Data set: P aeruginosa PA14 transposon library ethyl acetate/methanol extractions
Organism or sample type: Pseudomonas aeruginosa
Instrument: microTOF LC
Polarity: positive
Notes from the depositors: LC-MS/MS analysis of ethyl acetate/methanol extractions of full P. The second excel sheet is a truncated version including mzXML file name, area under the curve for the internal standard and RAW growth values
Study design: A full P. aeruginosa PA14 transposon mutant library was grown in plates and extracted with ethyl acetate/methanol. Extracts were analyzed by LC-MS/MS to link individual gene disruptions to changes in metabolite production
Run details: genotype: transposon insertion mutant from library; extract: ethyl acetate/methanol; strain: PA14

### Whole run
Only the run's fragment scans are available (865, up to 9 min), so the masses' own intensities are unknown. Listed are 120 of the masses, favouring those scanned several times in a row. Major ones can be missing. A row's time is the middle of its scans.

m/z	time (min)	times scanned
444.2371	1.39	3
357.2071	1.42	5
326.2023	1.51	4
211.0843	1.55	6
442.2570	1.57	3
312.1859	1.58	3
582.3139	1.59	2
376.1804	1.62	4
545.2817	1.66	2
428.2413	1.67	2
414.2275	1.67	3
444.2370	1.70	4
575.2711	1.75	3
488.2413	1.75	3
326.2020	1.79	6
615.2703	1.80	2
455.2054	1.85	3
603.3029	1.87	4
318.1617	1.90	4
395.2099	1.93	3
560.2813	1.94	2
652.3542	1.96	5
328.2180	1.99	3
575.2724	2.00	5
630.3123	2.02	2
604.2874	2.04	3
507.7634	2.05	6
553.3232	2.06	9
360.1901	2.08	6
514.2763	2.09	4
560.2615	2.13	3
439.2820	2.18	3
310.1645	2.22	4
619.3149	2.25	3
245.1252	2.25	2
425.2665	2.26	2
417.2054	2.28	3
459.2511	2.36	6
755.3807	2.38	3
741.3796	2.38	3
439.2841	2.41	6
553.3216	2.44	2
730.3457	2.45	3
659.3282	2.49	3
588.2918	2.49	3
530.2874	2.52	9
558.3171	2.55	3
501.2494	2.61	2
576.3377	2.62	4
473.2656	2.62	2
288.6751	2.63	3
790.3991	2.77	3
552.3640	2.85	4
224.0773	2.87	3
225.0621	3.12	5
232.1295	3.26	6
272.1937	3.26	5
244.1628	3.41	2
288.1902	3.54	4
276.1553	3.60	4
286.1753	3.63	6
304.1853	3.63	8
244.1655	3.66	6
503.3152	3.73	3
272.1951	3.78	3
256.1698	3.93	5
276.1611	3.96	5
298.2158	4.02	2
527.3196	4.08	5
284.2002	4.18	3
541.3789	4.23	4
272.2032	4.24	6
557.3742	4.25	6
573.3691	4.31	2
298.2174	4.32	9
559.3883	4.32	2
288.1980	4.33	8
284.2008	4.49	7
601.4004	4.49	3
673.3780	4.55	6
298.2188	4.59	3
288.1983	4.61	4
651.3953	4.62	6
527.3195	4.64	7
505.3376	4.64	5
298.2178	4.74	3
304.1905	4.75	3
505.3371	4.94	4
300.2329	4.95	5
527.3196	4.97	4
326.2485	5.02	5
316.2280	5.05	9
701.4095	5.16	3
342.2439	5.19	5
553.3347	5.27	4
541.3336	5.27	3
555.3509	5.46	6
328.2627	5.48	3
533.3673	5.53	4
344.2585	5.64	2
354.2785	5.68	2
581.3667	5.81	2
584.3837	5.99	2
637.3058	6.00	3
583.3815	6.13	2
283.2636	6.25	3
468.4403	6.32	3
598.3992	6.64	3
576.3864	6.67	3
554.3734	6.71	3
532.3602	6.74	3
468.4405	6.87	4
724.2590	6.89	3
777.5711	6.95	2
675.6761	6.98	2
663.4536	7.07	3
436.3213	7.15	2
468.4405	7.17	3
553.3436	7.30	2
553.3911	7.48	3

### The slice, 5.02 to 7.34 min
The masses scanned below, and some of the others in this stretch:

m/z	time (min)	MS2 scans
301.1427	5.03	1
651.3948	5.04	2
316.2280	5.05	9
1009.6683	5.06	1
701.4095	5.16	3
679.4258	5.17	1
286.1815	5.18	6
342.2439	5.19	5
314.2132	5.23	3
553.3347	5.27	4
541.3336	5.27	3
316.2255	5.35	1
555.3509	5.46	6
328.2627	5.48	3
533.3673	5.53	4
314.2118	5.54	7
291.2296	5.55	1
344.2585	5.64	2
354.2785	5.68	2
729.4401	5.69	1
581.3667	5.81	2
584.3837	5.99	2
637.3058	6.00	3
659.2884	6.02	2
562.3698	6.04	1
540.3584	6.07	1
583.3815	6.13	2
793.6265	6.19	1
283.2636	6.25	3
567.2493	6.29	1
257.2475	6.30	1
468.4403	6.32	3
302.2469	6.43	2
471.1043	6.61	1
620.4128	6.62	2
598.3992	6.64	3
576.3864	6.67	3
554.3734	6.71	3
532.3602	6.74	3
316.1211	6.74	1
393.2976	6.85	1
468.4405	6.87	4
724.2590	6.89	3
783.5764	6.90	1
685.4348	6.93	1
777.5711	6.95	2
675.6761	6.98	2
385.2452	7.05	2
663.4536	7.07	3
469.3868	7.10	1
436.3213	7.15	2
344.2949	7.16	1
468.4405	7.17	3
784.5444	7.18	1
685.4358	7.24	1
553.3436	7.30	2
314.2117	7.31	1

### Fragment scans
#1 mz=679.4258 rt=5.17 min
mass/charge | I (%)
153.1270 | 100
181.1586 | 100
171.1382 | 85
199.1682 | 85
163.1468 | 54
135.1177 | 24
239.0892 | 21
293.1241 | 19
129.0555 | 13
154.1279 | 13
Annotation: [M+H]+ of C34H62O13; a weak lead is CCCCCCCCCC(CC(=O)OC(CCCCCCC)CC(=O)O)OC1OC(C)C(O)C(O)C1OC1OC(C)C(O)C(O)C1O or something close to it.
Peak assignments:
  129.0555 C6H9O3+
  135.1177 C10H15+
  153.1270 C10H17O+
  163.1468 C12H19+
  171.1382 C10H19O2+
  181.1586 C12H21O+
  199.1682 C12H23O2+
  239.0892 C12H15O5+
  293.1241 C12H21O8+
Structure candidates for C34H62O13 [M+H]+, most likely first:
  CCCCCCCCCC(CC(=O)OC(CCCCCCC)CC(=O)O)OC1OC(C)C(O)C(O)C1OC1OC(C)C(O)C(O)C1O (18%)
  CCCCCCCCCC(CC(=O)O)OC(=O)CC(CCCCCCC)OC1OC(C)C(O)C(O)C1OC1OC(C)C(O)C(O)C1O (14%)
  other (68%)

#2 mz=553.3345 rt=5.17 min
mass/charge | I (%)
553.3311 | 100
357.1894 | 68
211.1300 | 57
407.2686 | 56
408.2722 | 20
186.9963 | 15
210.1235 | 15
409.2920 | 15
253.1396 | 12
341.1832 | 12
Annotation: Likely formula C28H50O9 ([M+Na]+, ion C28H50NaO9+). Class: Fatty Acyls.
Peak assignments:
  211.1300 C10H20NaO3+
  253.1396 C12H22NaO4+
  341.1832 C14H29O9+
  407.2686 C20H39O8+
  553.3311 C28H50NaO9+ (precursor)
Structure candidates for C28H50O9 [M+Na]+, most likely first:
  CCCCCCC=CCC(CC(=O)OC(CCCCCCC)CC(=O)O)OC1OC(C)C(O)C(O)C1O (19%)
  CCCCCCCC=CC(CC(=O)O)OC(=O)CC(CCCCCCC)OC1OC(C)C(O)C(O)C1O (in silico) (10%)
  other (71%)

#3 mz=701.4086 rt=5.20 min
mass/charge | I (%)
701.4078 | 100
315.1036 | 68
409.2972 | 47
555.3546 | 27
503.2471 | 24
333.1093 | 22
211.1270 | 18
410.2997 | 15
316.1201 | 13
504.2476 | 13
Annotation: Elutes with scan 1, and together they fit one molecule, C34H62O13, as [M+H]+ there and [M+Na]+ here. The ion is then C34H62NaO13+.
Structure candidates for C34H62O13 [M+Na]+, most likely first:
  CCCCCCCC(C)(CC(=O)O)OC(=O)CC(C)(CCCCCCC)OC1OC(C)C(O)C(O)C1OC1OC(C)C(O)C(O)C1O (4%)
  CCCCCCCCCC(CC(=O)O)OC(=O)CC(CCCCCCC)OC1OC(C)C(O)C(O)C1(O)C1OC(C)C(O)C(O)C1O (4%)
  CCCCCCCCCC(CC(=O)O)OC(=O)CC(CCCCCCC)OC1OC(C)C(O)C(O)C1OC1OC(C)C(O)C(O)C1O (4%)
  CCCCCCCCC(CC(=O)O)OC(=O)CC(CCCCCCCC)OC1OC(C)C(O)C(O)C1OC1OC(C)C(O)C(O)C1O (3%)
  other (85%)

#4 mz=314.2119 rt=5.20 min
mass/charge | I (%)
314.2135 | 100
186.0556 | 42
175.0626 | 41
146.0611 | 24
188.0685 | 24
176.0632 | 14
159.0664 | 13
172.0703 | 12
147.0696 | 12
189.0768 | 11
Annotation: Likely formula C20H27NO2 ([M+H]+, ion C20H28NO2+). Class: Quinolines and derivatives.
Peak assignments:
  146.0611 C9H8NO+
  186.0556 C11H8NO2+
  188.0685 C11H10NO2+
Structure candidates for C20H27NO2 [M+H]+, most likely first:
  1-hydroxy-2-[(Z)-undec-4-enyl]quinolin-4-one, CCCCCCC=CCCCc1cc(=O)c2ccccc2n1O (18%)
  1-methoxy-3-methyl-2-[(E)-non-2-enyl]quinolin-4-one, CCCCCCC=CCc1c(C)c(=O)c2ccccc2n1OC (9%)
  2-((Z)-undec-4'-enyl)-4-hydroxyquinoline N-oxide, CCCCCCC=CCCCc1cc(O)c2ccccc2[n+]1[O-] (4%)
  other (69%)

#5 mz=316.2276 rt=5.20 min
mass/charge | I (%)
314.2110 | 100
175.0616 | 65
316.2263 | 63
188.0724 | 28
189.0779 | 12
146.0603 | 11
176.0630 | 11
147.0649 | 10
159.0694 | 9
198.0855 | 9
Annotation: Likely formula C20H29NO2 ([M+H]+, ion C20H30NO2+).
Peak assignments:
  146.0603 C9H8NO+
  188.0724 C11H10NO2+
  316.2263 C20H30NO2+ (precursor)
Structure candidates for C20H29NO2 [M+H]+, most likely first:
  3-hydroxy-2-undecyl-1H-quinolin-4-one, CCCCCCCCCCCc1[nH]c2ccccc2c(=O)c1O (33%)
  1-hydroxy-2-undecylquinolin-4-one, CCCCCCCCCCCc1cc(=O)c2ccccc2n1O (5%)
  other (62%)

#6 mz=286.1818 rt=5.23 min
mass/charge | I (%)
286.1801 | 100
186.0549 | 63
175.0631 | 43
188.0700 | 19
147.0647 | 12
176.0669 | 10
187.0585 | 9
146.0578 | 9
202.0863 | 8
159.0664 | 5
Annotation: Reads as calcium adduct ion (CaC15H29NNa+).

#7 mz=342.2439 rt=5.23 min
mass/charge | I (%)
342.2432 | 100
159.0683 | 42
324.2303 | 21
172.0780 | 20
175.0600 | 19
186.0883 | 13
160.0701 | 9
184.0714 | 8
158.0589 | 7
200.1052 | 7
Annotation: Likely formula C22H31NO2 ([M+H]+, ion C22H32NO2+).

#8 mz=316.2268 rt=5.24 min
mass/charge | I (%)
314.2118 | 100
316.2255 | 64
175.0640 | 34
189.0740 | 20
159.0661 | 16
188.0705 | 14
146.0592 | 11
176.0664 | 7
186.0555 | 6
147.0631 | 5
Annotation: Likely formula C20H29NO2 ([M+H]+, ion C20H30NO2+).

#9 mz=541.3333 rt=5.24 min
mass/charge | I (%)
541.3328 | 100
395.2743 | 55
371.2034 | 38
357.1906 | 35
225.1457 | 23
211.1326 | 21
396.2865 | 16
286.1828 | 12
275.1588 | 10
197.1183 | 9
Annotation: Likely formula C27H50O9 ([M+Na]+, ion C27H50NaO9+). This scan alone may not settle the call.
Peak assignments:
  197.1183 C11H17O3+
  225.1457 C11H22NaO3+
  275.1588 C15H24NaO3+
  395.2743 C21H40NaO5+
  541.3328 C27H50NaO9+ (precursor)
Structure candidates for C27H50O9 [M+Na]+, most likely first:
  CCCCCCCCC(CC(=O)OC(CCCCCCC)CC(=O)O)OC1OC(C)C(O)C(O)C1O (5%)
  CCCCCCCCC(CC(=O)O)OC(=O)CC(CCCCCCC)OC1OC(C)C(O)C(O)C1O (in silico) (5%)
  other (90%)

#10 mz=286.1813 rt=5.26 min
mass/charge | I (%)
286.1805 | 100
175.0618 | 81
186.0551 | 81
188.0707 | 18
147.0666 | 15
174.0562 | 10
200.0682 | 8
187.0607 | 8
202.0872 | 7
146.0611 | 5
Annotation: Reads as calcium adduct ion (CaC15H29NNa+).

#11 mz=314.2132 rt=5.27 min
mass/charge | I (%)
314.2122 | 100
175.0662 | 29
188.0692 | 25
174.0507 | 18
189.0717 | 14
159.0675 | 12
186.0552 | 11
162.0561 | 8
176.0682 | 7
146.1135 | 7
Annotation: Tentative composition C20H28NO2+.

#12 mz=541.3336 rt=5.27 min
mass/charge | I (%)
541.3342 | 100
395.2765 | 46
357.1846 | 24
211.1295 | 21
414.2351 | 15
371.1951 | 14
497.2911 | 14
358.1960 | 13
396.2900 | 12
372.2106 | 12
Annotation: Likely formula C27H50O9 ([M+Na]+, ion C27H50NaO9+). This scan alone may not settle the call.
Peak assignments:
  211.1295 C10H20NaO3+
  357.1846 C16H30NaO7+
  395.2765 C21H40NaO5+
  541.3342 C27H50NaO9+ (precursor)
Structure candidates for C27H50O9 [M+Na]+, most likely first:
  CCCCCCCCC(CC(=O)OC(CCCCCCC)CC(=O)O)OC1OC(C)C(O)C(O)C1O (6%)
  CCCCCCCCC(CC(=O)O)OC(=O)CC(CCCCCCC)OC1OC(C)C(O)C(O)C1O (in silico) (5%)
  other (89%)

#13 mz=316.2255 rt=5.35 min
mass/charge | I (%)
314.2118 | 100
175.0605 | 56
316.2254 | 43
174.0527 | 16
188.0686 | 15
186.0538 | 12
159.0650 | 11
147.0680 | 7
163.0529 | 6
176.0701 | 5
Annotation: Likely formula C20H29NO2 ([M+H]+, ion C20H30NO2+).

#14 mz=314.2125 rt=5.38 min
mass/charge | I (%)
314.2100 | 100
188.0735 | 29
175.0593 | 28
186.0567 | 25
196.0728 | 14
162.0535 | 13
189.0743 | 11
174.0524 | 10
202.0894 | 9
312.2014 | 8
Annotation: Tentative composition C20H28NO2+.

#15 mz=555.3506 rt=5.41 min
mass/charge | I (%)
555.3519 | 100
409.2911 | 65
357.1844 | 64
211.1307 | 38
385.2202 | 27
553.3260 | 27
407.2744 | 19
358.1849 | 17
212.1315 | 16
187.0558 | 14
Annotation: [M+Na]+ of C28H52O9; a weak lead is CCCCCCCCCC(CC(=O)O)OC(=O)CC(CCCCCCC)OC1OC(C)C(O)C(O)C1O or something close to it. Class: Fatty Acyls. This scan alone may not settle the call.
Peak assignments:
  357.1844 C16H30NaO7+
  407.2744 C22H40NaO5+
  409.2911 C22H42NaO5+
  555.3519 C28H52NaO9+ (precursor)
Structure candidates for C28H52O9 [M+Na]+, most likely first:
  CCCCCCCCCC(CC(=O)O)OC(=O)CC(CCCCCCC)OC1OC(C)C(O)C(O)C1O (40%)
  CCCCCCCCCC(CC(=O)OC(CCCCCCC)CC(=O)O)OC1OC(C)C(O)C(O)C1O (10%)
  other (50%)

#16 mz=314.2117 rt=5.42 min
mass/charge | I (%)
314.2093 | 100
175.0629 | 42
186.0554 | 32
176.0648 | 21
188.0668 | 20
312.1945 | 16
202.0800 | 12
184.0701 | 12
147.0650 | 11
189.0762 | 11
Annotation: Tentative composition C20H28NO2+. This scan alone may not settle the call.

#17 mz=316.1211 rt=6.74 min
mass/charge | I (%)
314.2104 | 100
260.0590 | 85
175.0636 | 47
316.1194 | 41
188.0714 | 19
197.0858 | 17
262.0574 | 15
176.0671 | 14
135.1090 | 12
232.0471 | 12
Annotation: Tentative composition C17H19ClN3O+.
Peak assignments:
  175.0636 C7H12ClN2O+
  197.0858 C10H14ClN2+
  260.0590 C13H11ClN3O+ (C4H8 lost)
  316.1194 C17H19ClN3O+ (precursor)

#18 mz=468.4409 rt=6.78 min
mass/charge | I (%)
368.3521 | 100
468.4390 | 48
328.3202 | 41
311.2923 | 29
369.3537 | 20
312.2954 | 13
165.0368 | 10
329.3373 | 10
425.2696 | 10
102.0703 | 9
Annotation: [M+H]+ of C29H57NO3; a weak lead is CCCCCCCCCCCCCCCCCC(=O)OCCN1C(C)(C)CC(O)CC1(C)C or something close to it. This scan alone may not settle the call.
Peak assignments:
  311.2923 C20H39O2+
  328.3202 C20H42NO2+
  368.3521 C23H46NO2+
  468.4390 C29H58NO3+ (precursor)

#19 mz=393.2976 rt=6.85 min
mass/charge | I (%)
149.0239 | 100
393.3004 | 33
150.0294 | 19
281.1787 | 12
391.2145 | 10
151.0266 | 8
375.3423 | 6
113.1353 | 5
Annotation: Likely formula C22H42O4 ([M+Na]+, ion C22H42NaO4+).

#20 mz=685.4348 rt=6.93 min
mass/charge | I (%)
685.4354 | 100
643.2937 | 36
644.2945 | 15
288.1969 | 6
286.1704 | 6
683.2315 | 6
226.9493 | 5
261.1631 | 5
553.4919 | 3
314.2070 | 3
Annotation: Tentative composition C42H63NaO4P+. This ion alone may not settle the call.

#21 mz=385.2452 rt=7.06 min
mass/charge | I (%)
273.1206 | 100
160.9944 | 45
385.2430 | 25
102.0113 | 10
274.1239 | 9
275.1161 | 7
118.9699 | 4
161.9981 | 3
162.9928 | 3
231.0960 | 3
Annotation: Likely formula C19H36N4S2 ([M+H]+, ion C19H37N4S2+).
Peak assignments:
  273.1206 C11H21N4S2+
  385.2430 C19H37N4S2+ (precursor)
Structure candidates for C19H36N4S2 [M+H]+, most likely first:
  4,6-bis(octylsulfanyl)-1,3,5-triazin-2-amine, CCCCCCCCSc1nc(N)nc(SCCCCCCCC)n1 (23%)
  6-(dioctylamino)-1H-1,3,5-triazine-2,4-dithione, CCCCCCCCN(CCCCCCCC)c1nc(=S)[nH]c(=S)[nH]1 (9%)
  CCCCC(CC)CSc1nc(N)nc(SCC(CC)CCCC)n1 (in silico) (7%)
  6-[bis(2-ethylhexyl)amino]-1H-1,3,5-triazine-2,4-dithione, CCCCC(CC)CN(CC(CC)CCCC)c1nc(=S)[nH]c(=S)[nH]1 (3%)
  other (58%)

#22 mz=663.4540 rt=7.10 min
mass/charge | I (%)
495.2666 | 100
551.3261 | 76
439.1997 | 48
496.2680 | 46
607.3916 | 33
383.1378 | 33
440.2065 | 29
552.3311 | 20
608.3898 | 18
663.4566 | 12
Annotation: [M+H]+ of C42H63O4P, probably Tris(2,4-di-tert-butylphenyl)phosphate, CC(C)(C)c1ccc(OP(=O)(Oc2ccc(C(C)(C)C)cc2C(C)(C)C)Oc2ccc(C(C)(C)C)cc2C(C)(C)C)c(C(C)(C)C)c1. Class: Organic phosphoric acids and derivatives.
Peak assignments:
  383.1378 C22H24O4P+
  439.1997 C26H32O4P+
  495.2666 C30H40O4P+
  551.3261 C34H48O4P+
  607.3916 C38H56O4P+ (C4H8 lost)
  663.4566 C42H64O4P+ (precursor)
Structure candidates for C42H63O4P [M+H]+, most likely first:
  Tris(2,4-di-tert-butylphenyl)phosphate, CC(C)(C)c1ccc(OP(=O)(Oc2ccc(C(C)(C)C)cc2C(C)(C)C)Oc2ccc(C(C)(C)C)cc2C(C)(C)C)c(C(C)(C)C)c1 (84%)
  other (16%)

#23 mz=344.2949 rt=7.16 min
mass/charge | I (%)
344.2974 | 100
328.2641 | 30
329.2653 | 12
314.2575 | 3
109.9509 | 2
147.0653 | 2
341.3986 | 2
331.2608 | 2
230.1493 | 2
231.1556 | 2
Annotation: Tentative composition C23H38NO+. This scan alone may not settle the call.
Peak assignments:
  328.2641 C22H34NO+ (CH4 lost)
  344.2974 C23H38NO+ (precursor)

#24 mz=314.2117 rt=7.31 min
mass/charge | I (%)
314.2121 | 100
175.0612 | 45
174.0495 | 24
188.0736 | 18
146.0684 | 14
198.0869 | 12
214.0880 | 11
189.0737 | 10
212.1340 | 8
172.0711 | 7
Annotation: Tentative composition C20H28NO2+.

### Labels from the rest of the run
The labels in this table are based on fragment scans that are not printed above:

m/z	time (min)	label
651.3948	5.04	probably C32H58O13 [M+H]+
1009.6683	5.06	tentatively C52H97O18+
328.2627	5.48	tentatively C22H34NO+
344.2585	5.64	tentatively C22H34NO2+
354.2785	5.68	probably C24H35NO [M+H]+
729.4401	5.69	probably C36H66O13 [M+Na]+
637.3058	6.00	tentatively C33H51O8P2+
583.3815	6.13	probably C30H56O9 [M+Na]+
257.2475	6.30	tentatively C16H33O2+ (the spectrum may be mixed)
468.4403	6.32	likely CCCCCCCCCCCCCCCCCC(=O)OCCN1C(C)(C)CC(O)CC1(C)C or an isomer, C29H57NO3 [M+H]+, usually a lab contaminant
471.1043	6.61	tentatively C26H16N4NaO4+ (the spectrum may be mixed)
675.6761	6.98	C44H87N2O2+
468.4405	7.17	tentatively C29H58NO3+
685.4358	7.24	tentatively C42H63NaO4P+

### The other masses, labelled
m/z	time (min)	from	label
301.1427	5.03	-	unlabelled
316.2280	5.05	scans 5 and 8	probably C20H29NO2 [M+H]+
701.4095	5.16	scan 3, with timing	probably [M+Na]+ of the molecule that gives 679.4258 (C34H62O13)
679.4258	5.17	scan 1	tentatively CCCCCCCCCC(CC(=O)OC(CCCCCCC)CC(=O)O)OC1OC(C)C(O)C(O)C1OC1OC(C)C(O)C(O)C1O or an isomer, C34H62O13 [M+H]+
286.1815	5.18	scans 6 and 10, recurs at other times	probably a calcium adduct ion (perhaps background, or a peak's tail)
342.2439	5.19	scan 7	probably C22H31NO2 [M+H]+
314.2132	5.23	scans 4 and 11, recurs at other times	probably C20H27NO2 [M+H]+ (perhaps background, or a peak's tail)
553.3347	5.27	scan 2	probably C28H50O9 [M+Na]+
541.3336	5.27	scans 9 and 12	probably C27H50O9 [M+Na]+
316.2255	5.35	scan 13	probably C20H29NO2 [M+H]+
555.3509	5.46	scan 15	tentatively CCCCCCCCCC(CC(=O)O)OC(=O)CC(CCCCCCC)OC1OC(C)C(O)C(O)C1O or an isomer, C28H52O9 [M+Na]+
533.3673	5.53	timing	probably [M+H]+ of the molecule that gives 555.3509 (C28H52O9)
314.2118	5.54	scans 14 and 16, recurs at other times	tentatively C20H28NO2+ (perhaps background, or a peak's tail)
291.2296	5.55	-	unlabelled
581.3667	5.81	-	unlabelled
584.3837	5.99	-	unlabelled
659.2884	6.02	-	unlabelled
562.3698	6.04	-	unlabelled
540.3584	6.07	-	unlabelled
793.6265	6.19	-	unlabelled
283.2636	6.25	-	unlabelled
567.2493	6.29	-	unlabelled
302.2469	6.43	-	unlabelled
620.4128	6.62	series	likely a PEG-type polymer or detergent, one of a series with steps of C2H4O
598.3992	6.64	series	likely a PEG-type polymer or detergent, one of a series with steps of C2H4O
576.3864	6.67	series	likely a PEG-type polymer or detergent, one of a series with steps of C2H4O
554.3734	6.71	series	likely a PEG-type polymer or detergent, one of a series with steps of C2H4O
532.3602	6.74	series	likely a PEG-type polymer or detergent, one of a series with steps of C2H4O
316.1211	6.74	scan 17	tentatively C17H19ClN3O+
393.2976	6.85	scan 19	probably C22H42O4 [M+Na]+
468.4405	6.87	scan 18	tentatively CCCCCCCCCCCCCCCCCC(=O)OCCN1C(C)(C)CC(O)CC1(C)C or an isomer, C29H57NO3 [M+H]+, usually a lab contaminant
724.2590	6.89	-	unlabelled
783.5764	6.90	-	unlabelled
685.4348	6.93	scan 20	tentatively C42H63NaO4P+
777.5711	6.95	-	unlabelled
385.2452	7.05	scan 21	probably C19H36N4S2 [M+H]+
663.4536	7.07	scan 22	likely Tris(2,4-di-tert-butylphenyl)phosphate, C42H63O4P [M+H]+, usually a lab contaminant
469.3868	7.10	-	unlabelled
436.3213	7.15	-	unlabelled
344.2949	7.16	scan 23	tentatively C23H38NO+
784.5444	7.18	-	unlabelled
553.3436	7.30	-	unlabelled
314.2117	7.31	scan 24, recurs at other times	tentatively C20H28NO2+ (perhaps background, or a peak's tail)

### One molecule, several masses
- At 5.17 min, 2 masses probably come from one molecule, tentatively CCCCCCCCCC(CC(=O)OC(CCCCCCC)CC(=O)O)OC1OC(C)C(O)C(O)C1OC1OC(C)C(O)C(O)C1O or an isomer (C34H62O13): 679.4258 [M+H]+ and 701.4095 [M+Na]+.
- At 5.46 min, 2 masses probably come from one molecule, tentatively CCCCCCCCCC(CC(=O)O)OC(=O)CC(CCCCCCC)OC1OC(C)C(O)C(O)C1O or an isomer (C28H52O9): 555.3509 [M+Na]+ and 533.3673 [M+H]+.